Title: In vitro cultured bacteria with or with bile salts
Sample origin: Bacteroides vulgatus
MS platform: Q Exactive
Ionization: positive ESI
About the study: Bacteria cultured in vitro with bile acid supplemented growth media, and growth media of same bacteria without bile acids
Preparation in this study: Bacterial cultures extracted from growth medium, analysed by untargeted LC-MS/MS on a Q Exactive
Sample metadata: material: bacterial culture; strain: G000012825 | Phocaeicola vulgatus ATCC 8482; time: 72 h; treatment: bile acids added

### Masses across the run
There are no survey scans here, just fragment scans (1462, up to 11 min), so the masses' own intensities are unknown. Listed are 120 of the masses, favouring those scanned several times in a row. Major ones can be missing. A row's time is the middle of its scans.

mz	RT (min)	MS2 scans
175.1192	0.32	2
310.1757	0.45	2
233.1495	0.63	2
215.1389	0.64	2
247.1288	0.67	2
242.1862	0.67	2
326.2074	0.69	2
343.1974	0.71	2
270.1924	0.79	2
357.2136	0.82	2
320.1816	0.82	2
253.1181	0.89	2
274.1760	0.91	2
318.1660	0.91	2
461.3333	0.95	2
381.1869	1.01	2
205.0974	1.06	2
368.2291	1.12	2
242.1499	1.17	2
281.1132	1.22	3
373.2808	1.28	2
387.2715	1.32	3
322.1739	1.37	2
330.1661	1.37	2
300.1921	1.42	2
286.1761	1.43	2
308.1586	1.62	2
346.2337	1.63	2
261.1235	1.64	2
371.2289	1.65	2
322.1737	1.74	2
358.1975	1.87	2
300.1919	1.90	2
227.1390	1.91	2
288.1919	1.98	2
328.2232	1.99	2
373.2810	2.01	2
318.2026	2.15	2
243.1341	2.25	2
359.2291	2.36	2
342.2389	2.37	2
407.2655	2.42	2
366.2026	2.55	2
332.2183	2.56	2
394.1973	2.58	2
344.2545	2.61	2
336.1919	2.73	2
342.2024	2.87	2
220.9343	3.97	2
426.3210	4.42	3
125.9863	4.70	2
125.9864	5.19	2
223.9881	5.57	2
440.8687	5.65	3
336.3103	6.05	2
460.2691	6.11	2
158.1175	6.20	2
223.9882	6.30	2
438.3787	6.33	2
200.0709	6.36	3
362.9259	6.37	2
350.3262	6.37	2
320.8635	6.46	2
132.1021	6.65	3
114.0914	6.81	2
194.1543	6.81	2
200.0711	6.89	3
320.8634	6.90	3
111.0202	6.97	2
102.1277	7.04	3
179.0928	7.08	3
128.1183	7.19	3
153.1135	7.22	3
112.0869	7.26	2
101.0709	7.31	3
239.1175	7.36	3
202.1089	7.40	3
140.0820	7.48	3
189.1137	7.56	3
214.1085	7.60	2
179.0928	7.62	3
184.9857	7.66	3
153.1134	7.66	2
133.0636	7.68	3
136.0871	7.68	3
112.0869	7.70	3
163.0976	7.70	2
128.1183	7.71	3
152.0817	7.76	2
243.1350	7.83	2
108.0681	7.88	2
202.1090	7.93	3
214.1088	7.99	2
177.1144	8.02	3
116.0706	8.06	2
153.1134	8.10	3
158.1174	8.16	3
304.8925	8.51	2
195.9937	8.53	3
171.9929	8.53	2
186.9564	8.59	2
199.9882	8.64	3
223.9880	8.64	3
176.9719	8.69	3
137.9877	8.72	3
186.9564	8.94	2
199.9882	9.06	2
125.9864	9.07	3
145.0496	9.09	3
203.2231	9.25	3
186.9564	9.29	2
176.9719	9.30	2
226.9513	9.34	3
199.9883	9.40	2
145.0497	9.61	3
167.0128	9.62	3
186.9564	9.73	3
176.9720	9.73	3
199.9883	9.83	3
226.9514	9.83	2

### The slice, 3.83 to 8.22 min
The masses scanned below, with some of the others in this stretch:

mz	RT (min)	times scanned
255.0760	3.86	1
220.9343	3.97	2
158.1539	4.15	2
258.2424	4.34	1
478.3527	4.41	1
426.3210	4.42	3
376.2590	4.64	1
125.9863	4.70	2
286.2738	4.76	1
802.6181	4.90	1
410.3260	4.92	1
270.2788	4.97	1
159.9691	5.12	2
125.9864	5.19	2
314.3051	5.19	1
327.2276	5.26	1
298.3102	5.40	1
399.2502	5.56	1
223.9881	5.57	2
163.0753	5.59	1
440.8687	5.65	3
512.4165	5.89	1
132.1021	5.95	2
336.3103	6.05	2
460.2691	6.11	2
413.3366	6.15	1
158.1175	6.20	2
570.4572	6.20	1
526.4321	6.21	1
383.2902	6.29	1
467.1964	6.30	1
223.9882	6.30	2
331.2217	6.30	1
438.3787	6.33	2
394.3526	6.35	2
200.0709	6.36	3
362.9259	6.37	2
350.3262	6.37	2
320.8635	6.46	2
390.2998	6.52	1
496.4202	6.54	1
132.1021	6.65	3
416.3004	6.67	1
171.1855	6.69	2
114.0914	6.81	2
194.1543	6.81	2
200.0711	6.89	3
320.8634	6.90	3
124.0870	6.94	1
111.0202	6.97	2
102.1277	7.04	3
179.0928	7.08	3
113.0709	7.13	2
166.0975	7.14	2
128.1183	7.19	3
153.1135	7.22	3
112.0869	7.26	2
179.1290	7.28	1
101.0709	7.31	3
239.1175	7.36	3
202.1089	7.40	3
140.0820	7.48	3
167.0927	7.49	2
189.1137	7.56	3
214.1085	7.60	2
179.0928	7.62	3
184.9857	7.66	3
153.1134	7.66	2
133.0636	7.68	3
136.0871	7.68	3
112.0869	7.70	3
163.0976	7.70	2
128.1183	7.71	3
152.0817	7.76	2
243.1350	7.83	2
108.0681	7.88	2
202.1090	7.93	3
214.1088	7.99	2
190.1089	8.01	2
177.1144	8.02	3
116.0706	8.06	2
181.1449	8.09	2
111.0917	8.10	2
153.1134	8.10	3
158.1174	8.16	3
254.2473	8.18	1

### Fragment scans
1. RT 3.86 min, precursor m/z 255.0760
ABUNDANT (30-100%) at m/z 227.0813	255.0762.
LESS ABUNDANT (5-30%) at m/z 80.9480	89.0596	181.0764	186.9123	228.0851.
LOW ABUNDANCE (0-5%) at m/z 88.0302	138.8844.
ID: C14H11N2O3+; most likely C14H10N2O3 as [M+H]+. No structure assigned.
Fragment ions: 181.0764 C12H9N2+ loss of C2H2O3; 227.0813 C13H11N2O2+ loss of CO; 255.0762 C14H11N2O3+ (precursor)
Possible structures for C14H10N2O3 [M+H]+ (probability): 9H-Pyrido(3,4-b)indole-3-carboxylic acid, 1-acetyl-, CC(=O)c1nc(C(=O)O)cc2c1[nH]c1ccccc12 0.29; 5-methyl-4-oxo-1H-1,10-phenanthroline-2-carboxylic acid, Cc1cc2cccnc2c2[nH]c(C(=O)O)cc(=O)c12 0.04; none of these 0.67

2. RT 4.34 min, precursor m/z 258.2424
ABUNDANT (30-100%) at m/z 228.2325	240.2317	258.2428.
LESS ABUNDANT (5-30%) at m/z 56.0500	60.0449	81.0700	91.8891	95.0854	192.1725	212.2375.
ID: Ion formula C15H32NO2+; adduct and structure open.
Fragment ions: 56.0500 C3H6N+; 60.0449 C2H6NO+ loss of C13H26O; 81.0700 C6H9+; 95.0854 C7H11+; 212.2375 C14H30N+ loss of CH2O2; 228.2325 C14H30NO+ loss of CH2O; 240.2317 C15H30NO+ loss of H2O; 258.2428 C15H32NO2+ (precursor)

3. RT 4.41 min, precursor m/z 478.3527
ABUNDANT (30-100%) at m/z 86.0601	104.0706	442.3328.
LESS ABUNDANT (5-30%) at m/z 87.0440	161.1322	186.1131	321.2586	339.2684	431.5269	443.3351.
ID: Ion formula C28H48NO5+; adduct and structure open. Likely class: Steroids and steroid derivatives.
Fragment ions: 86.0601 C4H8NO+; 87.0440 C4H7O2+; 104.0706 C4H10NO2+; 161.1322 C12H17+; 186.1131 C9H16NO3+; 442.3328 C28H44NO3+ loss of 2 H2O
Possible structures for C28H47NO5 [M+H]+ (probability): gamma-aminobutyroursodeoxycholic acid, CC(CCC(=O)NCCCC(=O)O)C1CCC2C3C(O)CC4CC(O)CCC4(C)C3CCC12C 0.21; CC(CCC(=O)NCCCC(=O)O)C1CCC2C3CC(O)C4CC(O)CCC4(C)C3CCC12C (in silico) 0.06; none of these 0.73

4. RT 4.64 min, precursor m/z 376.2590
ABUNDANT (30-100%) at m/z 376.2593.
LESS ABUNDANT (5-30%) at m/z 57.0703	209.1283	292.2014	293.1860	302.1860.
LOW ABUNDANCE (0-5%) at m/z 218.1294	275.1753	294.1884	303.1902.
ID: Ion formula C21H34N3O3+; adduct and structure open.
Fragment ions: 57.0703 C4H9+; 209.1283 C11H17N2O2+ loss of C10H17NO; 218.1294 C12H16N3O+ loss of C9H18O2; 275.1753 C16H23N2O2+ loss of C5H11NO; 292.2014 C16H26N3O2+ loss of C5H8O; 293.1860 C16H25N2O3+ loss of C5H9N; 302.1860 C17H24N3O2+ loss of C4H10O; 376.2593 C21H34N3O3+ (precursor)

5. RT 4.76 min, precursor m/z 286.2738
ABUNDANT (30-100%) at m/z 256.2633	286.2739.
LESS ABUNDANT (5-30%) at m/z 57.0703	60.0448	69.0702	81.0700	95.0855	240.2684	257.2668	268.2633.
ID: Ion formula C17H36NO2+; adduct and structure open. Likely class: Organooxygen compounds.
Fragment ions: 57.0703 C4H9+; 60.0448 C2H6NO+; 69.0702 C5H9+; 81.0700 C6H9+; 95.0855 C7H11+; 240.2684 C16H34N+ loss of CH2O2; 256.2633 C16H34NO+ loss of CH2O; 268.2633 C17H34NO+ loss of H2O; 286.2739 C17H36NO2+ (precursor)

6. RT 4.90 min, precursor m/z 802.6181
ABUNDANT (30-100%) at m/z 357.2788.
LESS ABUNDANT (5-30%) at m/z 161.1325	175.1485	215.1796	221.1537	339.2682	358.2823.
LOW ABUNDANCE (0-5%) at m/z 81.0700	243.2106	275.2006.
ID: Ion formula C48H84NO8+; adduct and structure open. Another ion of the same compound would help confirm this.
Fragment ions: 161.1325 C12H17+; 175.1485 C13H19+; 215.1796 C16H23+; 221.1537 C14H21O2+; 243.2106 C18H27+; 275.2006 C18H27O2+; 339.2682 C24H35O+; 357.2788 C24H37O2+

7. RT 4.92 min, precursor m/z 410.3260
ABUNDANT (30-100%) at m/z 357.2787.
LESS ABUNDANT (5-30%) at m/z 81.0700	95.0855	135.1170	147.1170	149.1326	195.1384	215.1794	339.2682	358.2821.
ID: Level 2: Deoxycholic acid | C24H40O4 | [M+NH4]+ | CC(CCC(=O)O)C1CCC2C3CCC4CC(O)CCC4(C)C3CC(O)C12C Could also be ChenoDeoxyCholic acid (CC(CCC(=O)O)C1CCC2C3C(O)CC4CC(O)CCC4(C)C3CCC12C). Class: Lipids and lipid-like molecules / Steroids and steroid derivatives.
Fragment ions: 81.0700 C6H9+; 95.0855 C7H11+; 135.1170 C10H15+; 147.1170 C11H15+; 149.1326 C11H17+; 195.1384 C12H19O2+; 215.1794 C16H23+; 339.2682 C24H35O+; 357.2787 C24H37O2+ loss of 2 H2O + NH3

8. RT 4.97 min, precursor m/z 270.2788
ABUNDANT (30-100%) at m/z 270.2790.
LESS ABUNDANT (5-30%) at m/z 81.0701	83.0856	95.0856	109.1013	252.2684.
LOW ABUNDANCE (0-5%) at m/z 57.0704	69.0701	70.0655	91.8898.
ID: Ion formula C17H36NO+; adduct and structure open.
Fragment ions: 57.0704 C4H9+; 69.0701 C5H9+; 70.0655 C4H8N+; 81.0701 C6H9+; 83.0856 C6H11+ loss of C11H25NO; 95.0856 C7H11+; 109.1013 C8H13+; 252.2684 C17H34N+ loss of H2O; 270.2790 C17H36NO+ (precursor)

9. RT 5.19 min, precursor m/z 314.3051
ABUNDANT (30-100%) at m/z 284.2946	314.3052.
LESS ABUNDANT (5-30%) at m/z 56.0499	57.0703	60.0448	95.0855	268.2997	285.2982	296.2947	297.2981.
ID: Ion formula C19H40NO2+; adduct and structure open.
Fragment ions: 56.0499 C3H6N+; 57.0703 C4H9+; 60.0448 C2H6NO+; 95.0855 C7H11+; 268.2997 C18H38N+ loss of CH2O2; 284.2946 C18H38NO+ loss of CH2O; 296.2947 C19H38NO+ loss of H2O; 314.3052 C19H40NO2+ (precursor)
Possible structures for C19H39NO2 [M+H]+ (probability): 2-amino-1-hydroxynonadecan-3-one, CCCCCCCCCCCCCCCCC(=O)C(N)CO 0.10; none of these 0.90

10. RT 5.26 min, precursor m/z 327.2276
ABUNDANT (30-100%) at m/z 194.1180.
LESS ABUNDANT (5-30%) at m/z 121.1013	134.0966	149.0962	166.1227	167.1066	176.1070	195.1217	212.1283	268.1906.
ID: C17H31N2O4+; most likely C17H27NO4 as [M+NH4]+. No structure assigned.
Fragment ions: 121.1013 C9H13+; 134.0966 C9H12N+ loss of C8H19NO4; 149.0962 C10H13O+ loss of C7H18N2O3; 166.1227 C10H16NO+ loss of C7H15NO3; 167.1066 C10H15O2+ loss of C7H16N2O2; 176.1070 C11H14NO+; 194.1180 C11H16NO2+ loss of C6H15NO2; 212.1283 C11H18NO3+ loss of C6H13NO; 268.1906 C15H26NO3+ loss of C2H5NO

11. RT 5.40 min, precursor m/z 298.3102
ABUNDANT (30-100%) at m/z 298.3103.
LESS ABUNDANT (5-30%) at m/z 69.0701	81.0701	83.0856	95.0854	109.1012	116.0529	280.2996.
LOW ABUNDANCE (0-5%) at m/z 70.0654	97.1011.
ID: C19H40NO+; most likely C19H39NO as [M+H]+. No structure assigned.
Fragment ions: 69.0701 C5H9+; 70.0654 C4H8N+; 81.0701 C6H9+; 83.0856 C6H11+; 95.0854 C7H11+; 97.1011 C7H13+; 109.1012 C8H13+; 280.2996 C19H38N+ loss of H2O; 298.3103 C19H40NO+ (precursor)

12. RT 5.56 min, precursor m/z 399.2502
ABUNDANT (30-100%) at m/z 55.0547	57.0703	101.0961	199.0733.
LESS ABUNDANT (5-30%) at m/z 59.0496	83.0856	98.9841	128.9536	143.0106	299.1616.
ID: C18H39O7P, seen as [M+H]+; assigned to Tri(butoxyethyl)phosphate, CCCCOCCOP(=O)(OCCOCCCC)OCCOCCCC. Likely class: Organic phosphoric acids and derivatives.
Fragment ions: 55.0547 C4H7+; 57.0703 C4H9+; 59.0496 C3H7O+; 83.0856 C6H11+; 98.9841 H4O4P+; 101.0961 C6H13O+; 143.0106 C2H8O5P+; 199.0733 C6H16O5P+; 299.1616 C12H28O6P+ loss of C6H12O
Possible structures for C18H39O7P [M+H]+ (probability): Tri(butoxyethyl)phosphate, CCCCOCCOP(=O)(OCCOCCCC)OCCOCCCC 0.95; none of these 0.05

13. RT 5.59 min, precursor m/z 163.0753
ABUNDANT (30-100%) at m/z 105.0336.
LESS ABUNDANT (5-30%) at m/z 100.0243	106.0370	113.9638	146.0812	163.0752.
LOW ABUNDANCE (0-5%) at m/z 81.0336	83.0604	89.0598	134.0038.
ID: Ion formula C10H11O2+; adduct and structure open.
Fragment ions: 105.0336 C7H5O+ loss of C3H6O; 163.0752 C10H11O2+ (precursor)
Possible structures for C10H10O2 [M+H]+ (probability): Benzoylacetone, CC(=O)CC(=O)c1ccccc1 0.41; Allyl benzoate, C=CCOC(=O)c1ccccc1 0.10; none of these 0.49

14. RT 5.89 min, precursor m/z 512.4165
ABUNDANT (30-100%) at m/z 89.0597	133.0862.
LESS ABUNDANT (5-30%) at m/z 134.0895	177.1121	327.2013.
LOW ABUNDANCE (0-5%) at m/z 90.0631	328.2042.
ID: C26H58NO8+; most likely C26H54O8 as [M+NH4]+. No structure assigned. Likely class: Organooxygen compounds.
Fragment ions: 89.0597 C4H9O2+; 133.0862 C6H13O3+; 177.1121 C8H17O4+; 327.2013 C14H31O8+ loss of C12H27N

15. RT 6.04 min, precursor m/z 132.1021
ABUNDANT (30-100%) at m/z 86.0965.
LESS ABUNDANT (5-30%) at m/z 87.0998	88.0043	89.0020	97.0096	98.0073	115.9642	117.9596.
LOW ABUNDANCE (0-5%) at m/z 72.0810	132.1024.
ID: C6H14NO2+; most likely C6H13NO2 as [M+H]+. No structure assigned. Likely class: Carboxylic acids and derivatives.
Fragment ions: 86.0965 C5H12N+ loss of CH2O2; 132.1024 C6H14NO2+ (precursor)
Possible structures for C6H13NO2 [M+H]+ (probability): Leucine, CC(C)CC(N)C(=O)O 0.13; Isoleucine, CCC(C)C(N)C(=O)O 0.06; Norleucine, CCCCC(N)C(=O)O 0.04; none of these 0.77

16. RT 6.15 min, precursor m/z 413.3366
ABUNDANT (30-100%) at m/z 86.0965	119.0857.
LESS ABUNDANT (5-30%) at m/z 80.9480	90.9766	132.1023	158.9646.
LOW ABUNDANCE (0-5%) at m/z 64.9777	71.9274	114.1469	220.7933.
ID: By mass alone: 132.1023 C6H14NO2+, 119.0857 C9H11+, 86.0965 C5H12N+. Commonly read as 86.0965 (leucine or isoleucine immonium), though other structures fit. Tentative formulas, best first: C23H45N2O4+ 0.29. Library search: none.

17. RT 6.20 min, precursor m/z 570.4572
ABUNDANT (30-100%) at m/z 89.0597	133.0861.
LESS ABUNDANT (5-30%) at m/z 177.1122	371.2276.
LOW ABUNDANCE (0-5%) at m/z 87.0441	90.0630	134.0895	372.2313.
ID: C29H64NO9+; most likely C29H60O9 as [M+NH4]+. No structure assigned. Likely class: Organooxygen compounds.
Fragment ions: 89.0597 C4H9O2+; 133.0861 C6H13O3+; 177.1122 C8H17O4+; 371.2276 C16H35O9+ loss of C13H29N
Possible structures for C29H60O9 [M+NH4]+ (probability): CCCCCCCCCCCC(C)OCCOCCOCCOCCOCCOCCOCCOCCO 0.26; CCCCCCCCCCCCCOCCOCCOCCOCCOCCOCCOCCOCCO 0.14; CCCCCCCCCCC(CC)OCCOCCOCCOCCOCCOCCOCCOCCO (in silico) 0.04; CCCCCCC(CCCCCC)OCCOCCOCCOCCOCCOCCOCCOCCO (in silico) 0.03; none of these 0.53

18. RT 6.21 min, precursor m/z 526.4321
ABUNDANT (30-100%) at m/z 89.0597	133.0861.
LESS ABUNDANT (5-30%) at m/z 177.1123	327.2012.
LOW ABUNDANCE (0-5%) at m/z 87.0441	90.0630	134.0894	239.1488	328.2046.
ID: C27H60NO8+; most likely C27H56O8 as [M+NH4]+. No structure assigned. Likely class: Organooxygen compounds.
Fragment ions: 327.2012 C14H31O8+ loss of C13H29N
Possible structures for C27H56O8 [M+NH4]+ (probability): CCCCCCCCCCCCCOCCOCCOCCOCCOCCOCCOCCO 0.19; CCCCCCCCCCCC(C)OCCOCCOCCOCCOCCOCCOCCO (in silico) 0.10; none of these 0.71

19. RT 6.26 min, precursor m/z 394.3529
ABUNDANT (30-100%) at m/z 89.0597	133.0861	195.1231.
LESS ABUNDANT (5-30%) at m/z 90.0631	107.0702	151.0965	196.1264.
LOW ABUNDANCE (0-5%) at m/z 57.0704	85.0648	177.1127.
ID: C21H48NO5+; most likely C21H44O5 as [M+NH4]+. No structure assigned. Likely class: Organooxygen compounds.
Fragment ions: 57.0704 C4H9+; 85.0648 C5H9O+; 107.0702 C4H11O3+; 151.0965 C6H15O4+; 195.1231 C8H19O5+ loss of C13H29N
Possible structures for C21H44O5 [M+NH4]+ (probability): 2-[2-[2-(2-tridecoxyethoxy)ethoxy]ethoxy]ethanol, CCCCCCCCCCCCCOCCOCCOCCOCCO 0.13; 2-[2-[2-(2-tridecan-7-yloxyethoxy)ethoxy]ethoxy]ethanol, CCCCCCC(CCCCCC)OCCOCCOCCOCCO 0.06; CCCCCCCCCCCC(C)OCCOCCOCCOCCO (in silico) 0.04; none of these 0.77

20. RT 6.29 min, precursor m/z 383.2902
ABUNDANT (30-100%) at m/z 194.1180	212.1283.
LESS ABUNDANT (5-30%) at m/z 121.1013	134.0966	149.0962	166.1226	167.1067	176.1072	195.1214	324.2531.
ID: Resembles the [M+NH4]+ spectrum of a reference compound (CC(=O)OCCc1ccc(OCC(O)CNC(C)(C)C)cc1, m/z 327.2278); the precursor differs by +C4H8. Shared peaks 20, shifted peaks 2. Likely C21H35NO4, observed as [M+NH4]+. Treat the relationship as a lead only.
Fragment ions: 121.1013 C9H13+; 134.0966 C9H12N+; 149.0962 C10H13O+; 166.1226 C10H16NO+; 167.1067 C10H15O2+; 176.1072 C11H14NO+; 194.1180 C11H16NO2+ loss of C10H23NO2; 212.1283 C11H18NO3+ loss of C10H21NO; 324.2531 C19H34NO3+ loss of C2H5NO

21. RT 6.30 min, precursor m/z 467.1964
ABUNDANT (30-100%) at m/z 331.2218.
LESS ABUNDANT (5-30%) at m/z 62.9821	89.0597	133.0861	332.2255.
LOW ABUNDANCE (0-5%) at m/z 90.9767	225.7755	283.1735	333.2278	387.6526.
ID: By mass alone: 133.0861 C6H13O3+, 89.0597 C4H9O2+. Formula: undetermined. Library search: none.

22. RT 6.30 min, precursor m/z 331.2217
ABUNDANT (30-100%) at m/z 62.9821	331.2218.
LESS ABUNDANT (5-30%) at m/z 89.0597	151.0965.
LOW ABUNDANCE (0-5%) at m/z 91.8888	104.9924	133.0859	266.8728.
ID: By mass alone: 151.0965 C6H15O4+, 89.0597 C4H9O2+. Formula: undetermined. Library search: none.

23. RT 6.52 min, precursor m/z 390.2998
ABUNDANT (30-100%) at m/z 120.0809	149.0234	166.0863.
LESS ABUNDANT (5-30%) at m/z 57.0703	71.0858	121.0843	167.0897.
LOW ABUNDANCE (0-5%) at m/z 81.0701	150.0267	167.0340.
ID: Level 3: C24H39NO3 | [M+H]+ | Phe-C15:0 or isomer | CCCCCCCCCCCCCCC(=O)NC(Cc1ccccc1)C(=O)O Chain isomers are possible.
Fragment ions: 120.0809 C8H10N+; 166.0863 C9H12NO2+

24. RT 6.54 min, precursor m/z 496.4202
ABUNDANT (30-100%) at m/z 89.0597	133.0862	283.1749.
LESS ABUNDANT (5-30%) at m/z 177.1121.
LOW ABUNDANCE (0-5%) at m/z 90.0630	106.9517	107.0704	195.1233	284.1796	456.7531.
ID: C26H58NO7+; most likely C26H54O7 as [M+NH4]+. No structure assigned. Likely class: Organooxygen compounds.
Fragment ions: 283.1749 C12H27O7+

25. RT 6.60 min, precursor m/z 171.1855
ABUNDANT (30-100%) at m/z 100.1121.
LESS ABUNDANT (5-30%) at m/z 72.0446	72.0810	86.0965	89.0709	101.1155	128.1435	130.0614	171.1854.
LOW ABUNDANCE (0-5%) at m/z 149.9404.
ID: C10H23N2+; most likely C10H22N2 as [M+H]+. No structure assigned.
Fragment ions: 72.0810 C4H10N+ loss of C6H13N; 86.0965 C5H12N+ loss of C5H11N; 100.1121 C6H14N+ loss of C4H9N; 128.1435 C8H18N+ loss of C2H5N; 171.1854 C10H23N2+ (precursor)

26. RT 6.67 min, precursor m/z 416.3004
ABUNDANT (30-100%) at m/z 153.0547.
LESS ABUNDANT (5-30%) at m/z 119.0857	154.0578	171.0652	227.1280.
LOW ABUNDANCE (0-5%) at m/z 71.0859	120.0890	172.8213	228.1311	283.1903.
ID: Ion formula C22H42NO6+; adduct and structure open. Likely class: Carboxylic acids and derivatives.
Fragment ions: 119.0857 C9H11+; 153.0547 C8H9O3+; 171.0652 C8H11O4+; 227.1280 C12H19O4+ loss of C10H23NO2; 283.1903 C16H27O4+ loss of C6H15NO2

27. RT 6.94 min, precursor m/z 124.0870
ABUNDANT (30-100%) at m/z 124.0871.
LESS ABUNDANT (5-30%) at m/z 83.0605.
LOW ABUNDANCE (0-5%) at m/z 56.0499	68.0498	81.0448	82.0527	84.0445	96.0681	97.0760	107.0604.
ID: Ion formula C6H10N3+; adduct and structure open.
Fragment ions: 56.0499 C3H6N+ loss of C3H4N2; 68.0498 C4H6N+ loss of C2H4N2; 81.0448 C4H5N2+ loss of C2H5N; 83.0605 C4H7N2+ loss of C2H3N; 97.0760 C5H9N2+ loss of HCN; 107.0604 C6H7N2+ loss of NH3; 124.0871 C6H10N3+ (precursor)

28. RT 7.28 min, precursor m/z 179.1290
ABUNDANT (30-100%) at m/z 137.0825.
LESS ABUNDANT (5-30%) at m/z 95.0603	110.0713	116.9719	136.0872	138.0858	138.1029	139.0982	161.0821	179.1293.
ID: Ion formula C9H15N4+; adduct and structure open.
Fragment ions: 95.0603 C5H7N2+ loss of C4H8N2; 110.0713 C5H8N3+ loss of C4H7N; 136.0872 C7H10N3+ loss of C2H5N; 137.0825 C6H9N4+ loss of C3H6; 138.1029 C7H12N3+ loss of C2H3N; 139.0982 C6H11N4+ loss of C3H4; 179.1293 C9H15N4+ (precursor)

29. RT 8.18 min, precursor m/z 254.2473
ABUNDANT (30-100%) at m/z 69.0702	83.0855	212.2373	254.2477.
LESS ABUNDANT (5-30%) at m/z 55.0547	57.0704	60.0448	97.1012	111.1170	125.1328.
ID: Ion formula C16H32NO+; adduct and structure open.
Fragment ions: 55.0547 C4H7+ loss of C12H25NO; 57.0704 C4H9+ loss of C12H23NO; 60.0448 C2H6NO+ loss of C14H26; 69.0702 C5H9+ loss of C11H23NO; 83.0855 C6H11+ loss of C10H21NO; 97.1012 C7H13+ loss of C9H19NO; 111.1170 C8H15+ loss of C8H17NO; 125.1328 C9H17+ loss of C7H15NO; 212.2373 C14H30N+ loss of C2H2O; 254.2477 C16H32NO+ (precursor)
Possible structures (probability): N-[(Z)-tetradec-9-enyl]acetamide, CCCCC=CCCCCCCCCNC(C)=O as [M+H]+ 0.17; N-(3-hydroxytetradecan-2-yl)acetamide, CCCCCCCCCCCC(O)C(C)NC(C)=O as [M+H-H2O]+ 0.11; none of these 0.72

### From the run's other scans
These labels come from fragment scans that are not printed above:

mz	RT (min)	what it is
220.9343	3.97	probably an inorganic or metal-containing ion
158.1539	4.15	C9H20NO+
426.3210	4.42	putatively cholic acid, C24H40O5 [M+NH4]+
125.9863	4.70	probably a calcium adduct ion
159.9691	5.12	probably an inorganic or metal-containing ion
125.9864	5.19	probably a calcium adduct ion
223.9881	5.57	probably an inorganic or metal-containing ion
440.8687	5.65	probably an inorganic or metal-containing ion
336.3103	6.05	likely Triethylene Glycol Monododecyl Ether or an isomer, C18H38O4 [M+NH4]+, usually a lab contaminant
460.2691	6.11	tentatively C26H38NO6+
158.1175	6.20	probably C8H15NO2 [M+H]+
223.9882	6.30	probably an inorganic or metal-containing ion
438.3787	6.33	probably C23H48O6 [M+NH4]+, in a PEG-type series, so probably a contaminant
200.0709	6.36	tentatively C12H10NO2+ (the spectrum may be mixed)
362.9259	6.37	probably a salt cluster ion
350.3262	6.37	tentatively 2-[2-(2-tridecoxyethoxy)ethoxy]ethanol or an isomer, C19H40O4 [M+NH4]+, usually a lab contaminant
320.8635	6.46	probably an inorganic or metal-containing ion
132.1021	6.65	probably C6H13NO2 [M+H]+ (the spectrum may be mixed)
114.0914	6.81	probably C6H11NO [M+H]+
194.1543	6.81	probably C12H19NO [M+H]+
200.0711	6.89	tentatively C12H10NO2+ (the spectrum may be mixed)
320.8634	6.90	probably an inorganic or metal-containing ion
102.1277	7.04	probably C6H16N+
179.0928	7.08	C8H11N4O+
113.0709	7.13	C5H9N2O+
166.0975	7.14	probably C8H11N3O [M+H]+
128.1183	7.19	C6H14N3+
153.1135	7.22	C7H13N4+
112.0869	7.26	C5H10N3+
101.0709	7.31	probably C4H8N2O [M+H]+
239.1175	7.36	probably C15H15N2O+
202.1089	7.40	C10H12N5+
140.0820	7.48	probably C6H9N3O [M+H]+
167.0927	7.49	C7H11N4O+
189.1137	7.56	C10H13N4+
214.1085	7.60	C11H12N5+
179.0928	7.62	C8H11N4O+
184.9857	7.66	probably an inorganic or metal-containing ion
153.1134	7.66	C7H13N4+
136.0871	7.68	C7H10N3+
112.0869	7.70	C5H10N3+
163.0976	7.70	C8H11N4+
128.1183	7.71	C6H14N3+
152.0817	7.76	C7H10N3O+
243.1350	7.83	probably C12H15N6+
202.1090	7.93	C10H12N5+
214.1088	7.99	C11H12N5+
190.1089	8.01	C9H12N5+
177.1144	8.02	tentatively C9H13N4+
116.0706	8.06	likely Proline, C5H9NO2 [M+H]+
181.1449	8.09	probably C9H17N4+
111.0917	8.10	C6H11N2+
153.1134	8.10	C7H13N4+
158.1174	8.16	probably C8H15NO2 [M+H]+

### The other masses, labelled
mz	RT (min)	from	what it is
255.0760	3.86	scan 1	probably C14H10N2O3 [M+H]+
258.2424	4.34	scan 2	C15H32NO2+
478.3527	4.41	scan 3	C28H48NO5+
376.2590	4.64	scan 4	C21H34N3O3+
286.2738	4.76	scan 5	C17H36NO2+
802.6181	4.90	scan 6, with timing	probably [2M+NH4]+ of the molecule that gives 410.3260 (putatively Deoxycholic acid or an isomer)
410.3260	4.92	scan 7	putatively Deoxycholic acid or an isomer, C24H40O4 [M+NH4]+
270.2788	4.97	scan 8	C17H36NO+
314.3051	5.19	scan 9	C19H40NO2+
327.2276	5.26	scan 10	probably C17H27NO4 [M+NH4]+
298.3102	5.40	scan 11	probably C19H39NO [M+H]+
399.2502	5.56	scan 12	Tri(butoxyethyl)phosphate, C18H39O7P [M+H]+, usually a lab contaminant
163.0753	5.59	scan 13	C10H11O2+
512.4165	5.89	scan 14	probably C26H54O8 [M+NH4]+, in a PEG-type series, so probably a contaminant
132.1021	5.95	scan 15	probably C6H13NO2 [M+H]+
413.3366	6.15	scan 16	unassigned
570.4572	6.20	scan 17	probably C29H60O9 [M+NH4]+, in a PEG-type series, so probably a contaminant
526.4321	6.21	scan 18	probably C27H56O8 [M+NH4]+, in a PEG-type series, so probably a contaminant
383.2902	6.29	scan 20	probably C21H35NO4 [M+NH4]+
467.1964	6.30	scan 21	unassigned
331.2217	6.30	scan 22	unassigned
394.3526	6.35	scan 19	probably C21H44O5 [M+NH4]+, in a PEG-type series, so probably a contaminant
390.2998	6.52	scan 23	tentatively Phe-C15:0 or an isomer, C24H39NO3 [M+H]+
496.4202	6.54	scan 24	probably C26H54O7 [M+NH4]+, in a PEG-type series, so probably a contaminant
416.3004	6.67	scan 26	C22H42NO6+
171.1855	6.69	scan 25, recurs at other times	probably C10H22N2 [M+H]+ (perhaps background, or a peak's tail)
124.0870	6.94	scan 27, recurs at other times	C6H10N3+ (perhaps background, or a peak's tail)
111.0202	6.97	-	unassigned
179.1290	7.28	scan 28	C9H15N4+
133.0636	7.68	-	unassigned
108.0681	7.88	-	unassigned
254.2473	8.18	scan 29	C16H32NO+

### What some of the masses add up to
- At 4.92 min, 2 masses probably come from one molecule, putatively Deoxycholic acid or an isomer (C24H40O4): 410.3260 [M+NH4]+ and 802.6181 [2M+NH4]+.